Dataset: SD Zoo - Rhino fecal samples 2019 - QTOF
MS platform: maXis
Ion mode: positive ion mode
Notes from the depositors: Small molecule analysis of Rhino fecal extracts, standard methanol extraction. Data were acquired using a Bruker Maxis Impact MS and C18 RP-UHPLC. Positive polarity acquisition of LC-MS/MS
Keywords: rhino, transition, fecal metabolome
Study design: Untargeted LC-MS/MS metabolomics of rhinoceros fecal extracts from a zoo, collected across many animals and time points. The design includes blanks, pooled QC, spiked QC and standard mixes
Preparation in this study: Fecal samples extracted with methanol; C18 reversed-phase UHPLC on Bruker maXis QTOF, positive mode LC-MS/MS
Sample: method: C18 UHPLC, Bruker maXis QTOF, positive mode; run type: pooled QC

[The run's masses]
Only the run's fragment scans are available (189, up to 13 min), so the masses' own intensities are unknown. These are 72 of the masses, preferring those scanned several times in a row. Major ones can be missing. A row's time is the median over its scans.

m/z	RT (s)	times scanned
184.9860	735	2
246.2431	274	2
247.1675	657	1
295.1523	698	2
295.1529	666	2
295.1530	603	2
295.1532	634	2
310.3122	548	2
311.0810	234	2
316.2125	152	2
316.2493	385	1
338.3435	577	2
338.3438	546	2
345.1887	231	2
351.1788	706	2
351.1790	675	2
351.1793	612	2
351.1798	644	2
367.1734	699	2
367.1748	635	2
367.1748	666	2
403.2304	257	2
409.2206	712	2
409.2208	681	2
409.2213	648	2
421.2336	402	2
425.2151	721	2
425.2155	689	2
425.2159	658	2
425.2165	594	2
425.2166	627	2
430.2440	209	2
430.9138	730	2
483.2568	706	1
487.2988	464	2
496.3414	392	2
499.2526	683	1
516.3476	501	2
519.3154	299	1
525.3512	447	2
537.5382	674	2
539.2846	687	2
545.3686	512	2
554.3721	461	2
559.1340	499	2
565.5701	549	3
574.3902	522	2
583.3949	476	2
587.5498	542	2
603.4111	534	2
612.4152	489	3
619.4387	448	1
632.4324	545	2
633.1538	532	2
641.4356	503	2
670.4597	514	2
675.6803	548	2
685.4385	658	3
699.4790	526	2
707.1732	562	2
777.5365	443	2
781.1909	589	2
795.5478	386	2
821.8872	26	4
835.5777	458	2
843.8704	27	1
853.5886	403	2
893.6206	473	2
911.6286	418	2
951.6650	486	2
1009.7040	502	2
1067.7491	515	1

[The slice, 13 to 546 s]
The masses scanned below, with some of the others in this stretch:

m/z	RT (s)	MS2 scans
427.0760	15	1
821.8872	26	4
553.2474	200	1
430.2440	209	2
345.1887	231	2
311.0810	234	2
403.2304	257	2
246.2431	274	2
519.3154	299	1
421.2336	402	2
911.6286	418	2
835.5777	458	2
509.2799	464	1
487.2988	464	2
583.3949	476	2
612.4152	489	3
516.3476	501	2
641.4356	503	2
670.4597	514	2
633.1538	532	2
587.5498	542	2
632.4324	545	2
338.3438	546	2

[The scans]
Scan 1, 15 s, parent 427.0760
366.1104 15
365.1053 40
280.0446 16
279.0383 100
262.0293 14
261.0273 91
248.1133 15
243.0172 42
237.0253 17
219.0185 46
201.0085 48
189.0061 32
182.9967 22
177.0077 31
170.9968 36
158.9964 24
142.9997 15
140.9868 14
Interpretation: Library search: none. Tentative formulas, best first: C16H19N4O6S2+ 0.08.

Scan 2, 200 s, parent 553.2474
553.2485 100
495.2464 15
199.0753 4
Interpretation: Tentative composition C24H41O14+. Another ion of the same compound would help confirm this. Confidence 0.84.
Assigned peaks:
- 199.0753 = C13H11O2+
- 495.2464 = C22H39O12+ (loss of C2H2O2)
- 553.2485 = C24H41O14+ precursor

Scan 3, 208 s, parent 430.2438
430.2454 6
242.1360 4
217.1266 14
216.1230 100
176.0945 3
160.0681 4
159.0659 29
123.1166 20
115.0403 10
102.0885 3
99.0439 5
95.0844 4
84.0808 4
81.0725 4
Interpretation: Likely COC(=O)CCC(=O)OCCN1C(C)(C)CC(OC(=O)CCC(=O)OC)CC1(C)C (C21H35NO8, [M+H]+). Confidence 0.78. Likely class: Carboxylic acids and derivatives.
Assigned peaks:
- 99.0439 = C5H7O2+
- 115.0403 = C5H7O3+ (piece *C(=O)CCC(=O)OC)
- 123.1166 = C9H15+
- 159.0659 = C7H11O4+ (piece *CCOC(=O)CCC(=O)OC)
- 216.1230 = C10H18NO4+
- 430.2454 = C21H36NO8+ precursor
Chance of each structure for C21H35NO8 [M+H]+:
- COC(=O)CCC(=O)OCCN1C(C)(C)CC(OC(=O)CCC(=O)OC)CC1(C)C, p=0.78
- something else, p=0.22

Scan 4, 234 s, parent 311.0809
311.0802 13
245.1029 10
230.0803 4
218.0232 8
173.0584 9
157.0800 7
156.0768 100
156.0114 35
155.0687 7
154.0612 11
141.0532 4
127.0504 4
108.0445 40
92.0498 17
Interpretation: Likely Sulfadimethoxine, COc1cc(NS(=O)(=O)c2ccc(N)cc2)nc(OC)n1 (C12H14N4O4S, [M+H]+). Confidence 0.79. Likely class: Benzene and substituted derivatives.
Assigned peaks:
- 92.0498 = C6H6N+ (piece *c1ccc(N)cc1)
- 108.0445 = C6H6NO+
- 127.0504 = C5H7N2O2+ (loss of C7H8N2O2S)
- 154.0612 = C6H8N3O2+ (piece *Nc1cc(OC)nc(OC)n1)
- 156.0114 = C6H6NO2S+ (piece *S(=O)(=O)c1ccc(N)cc1)
- 156.0768 = C6H10N3O2+ (piece *Nc1cc(OC)nc(OC)n1)
- 218.0232 = C6H8N3O4S+ (piece *S(=O)(=O)Nc1cc(OC)nc(OC)n1)
- 245.1029 = C12H13N4O2+ (loss of H2O2S)
- 311.0802 = C12H15N4O4S+ precursor
Chance of each structure for C12H14N4O4S [M+H]+:
- Sulfadimethoxine, COc1cc(NS(=O)(=O)c2ccc(N)cc2)nc(OC)n1, p=0.79
- sulphamoprine, COc1cc(OC)nc(NS(=O)(=O)c2ccc(N)cc2)n1, p=0.09
- Sulfadoxine, COc1ncnc(NS(=O)(=O)c2ccc(N)cc2)c1OC, p=0.05
- something else, p=0.07

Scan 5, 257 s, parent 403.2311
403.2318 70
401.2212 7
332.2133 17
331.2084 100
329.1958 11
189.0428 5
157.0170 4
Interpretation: C18H36NaO8+; most likely C18H36O8 as [M+Na]+. No structure assigned. Confidence 0.82.
Assigned peaks:
- 331.2084 = C15H32NaO6+ (loss of C3H4O2)
- 403.2318 = C18H36NaO8+ precursor
Chance of each structure for C18H36O8 [M+Na]+:
- CCC(C)COCCOCCOCCOCCOCCOCCC(=O)O, p=0.40
- CCCCCOCCOCCOCCOCCOCCOCCC(=O)O, p=0.14
- CC(O)COC(C)COC(C)COC(C)COC(C)COCCC(=O)O, p=0.07
- something else, p=0.39

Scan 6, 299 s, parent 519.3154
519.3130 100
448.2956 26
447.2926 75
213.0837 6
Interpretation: C24H48NaO10+; most likely C24H48O10 as [M+Na]+. No structure assigned. Confidence 0.79. Likely class: Carboxylic acids and derivatives. This scan alone may not settle the call.
Chance of each structure for C24H48O10 [M+Na]+:
- CC(O)COC(C)COC(C)COC(C)COC(C)COC(C)COC(C)COCCC(=O)O, p=0.16
- CC(O)COC(C)COC(C)COC(C)COC(C)COC(C)COC(C)COC(C)C(=O)O (in silico), p=0.03
- something else, p=0.81

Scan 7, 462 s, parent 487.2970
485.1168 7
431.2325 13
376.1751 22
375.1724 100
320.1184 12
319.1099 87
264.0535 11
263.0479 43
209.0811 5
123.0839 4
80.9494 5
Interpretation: [M+H]+ of C29H43O4P; best candidate, uncertain: CC(C)(C)c1cc2c(c(C(C)(C)C)c1)OP(=O)(O)Oc1c(cc(C(C)(C)C)cc1C(C)(C)C)C2. Confidence 0.58. Likely class: Organic phosphoric acids and derivatives.
Assigned peaks:
- 319.1099 = C17H20O4P+ (loss of C12H24)
- 375.1724 = C21H28O4P+ (loss of C8H16)
- 431.2325 = C25H36O4P+ (loss of C4H8)
Chance of each structure for C29H43O4P [M+H]+:
- CC(C)(C)c1cc2c(c(C(C)(C)C)c1)OP(=O)(O)Oc1c(cc(C(C)(C)C)cc1C(C)(C)C)C2, p=0.58
- something else, p=0.42

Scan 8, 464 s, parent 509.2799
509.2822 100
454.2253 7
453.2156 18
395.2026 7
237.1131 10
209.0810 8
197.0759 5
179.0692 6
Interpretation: Appears at about the same time as scan 7, and the two masses fit one molecule, C29H43O4P, as [M+H]+ there and [M+Na]+ here. That would make the ion C29H43NaO4P+.

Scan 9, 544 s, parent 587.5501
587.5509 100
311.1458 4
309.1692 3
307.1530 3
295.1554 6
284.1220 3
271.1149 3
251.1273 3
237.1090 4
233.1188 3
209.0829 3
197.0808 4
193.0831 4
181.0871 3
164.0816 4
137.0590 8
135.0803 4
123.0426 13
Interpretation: Tentative composition C36H72N2NaO2+. Another ion of the same compound would help confirm this.

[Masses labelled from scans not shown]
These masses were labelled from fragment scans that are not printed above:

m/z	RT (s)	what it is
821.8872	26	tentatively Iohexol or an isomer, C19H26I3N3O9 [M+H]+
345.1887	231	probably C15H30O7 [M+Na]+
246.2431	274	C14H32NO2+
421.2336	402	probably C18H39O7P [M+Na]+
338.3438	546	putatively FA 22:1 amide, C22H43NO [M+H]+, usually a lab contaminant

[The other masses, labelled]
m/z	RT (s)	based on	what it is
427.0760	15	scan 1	no label
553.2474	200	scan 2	tentatively C24H41O14+
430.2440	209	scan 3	likely COC(=O)CCC(=O)OCCN1C(C)(C)CC(OC(=O)CCC(=O)OC)CC1(C)C, C21H35NO8 [M+H]+, usually a lab contaminant
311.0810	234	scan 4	likely Sulfadimethoxine, C12H14N4O4S [M+H]+, often an added standard
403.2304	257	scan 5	probably C18H36O8 [M+Na]+
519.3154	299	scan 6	probably C24H48O10 [M+Na]+
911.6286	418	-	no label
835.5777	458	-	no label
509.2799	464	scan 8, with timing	probably [M+Na]+ of the molecule that gives 487.2988 (C29H43O4P), usually a lab contaminant
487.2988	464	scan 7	tentatively CC(C)(C)c1cc2c(c(C(C)(C)C)c1)OP(=O)(O)Oc1c(cc(C(C)(C)C)cc1C(C)(C)C)C2, C29H43O4P [M+H]+, usually a lab contaminant
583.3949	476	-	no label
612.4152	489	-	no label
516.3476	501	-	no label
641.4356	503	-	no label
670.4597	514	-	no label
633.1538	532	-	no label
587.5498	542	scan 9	tentatively C36H72N2NaO2+
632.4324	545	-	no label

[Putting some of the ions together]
- At 464 s, 2 masses probably come from one molecule, tentatively CC(C)(C)c1cc2c(c(C(C)(C)C)c1)OP(=O)(O)Oc1c(cc(C(C)(C)C)cc1C(C)(C)C)C2 (C29H43O4P), usually a lab contaminant: 487.2988 [M+H]+ and 509.2799 [M+Na]+.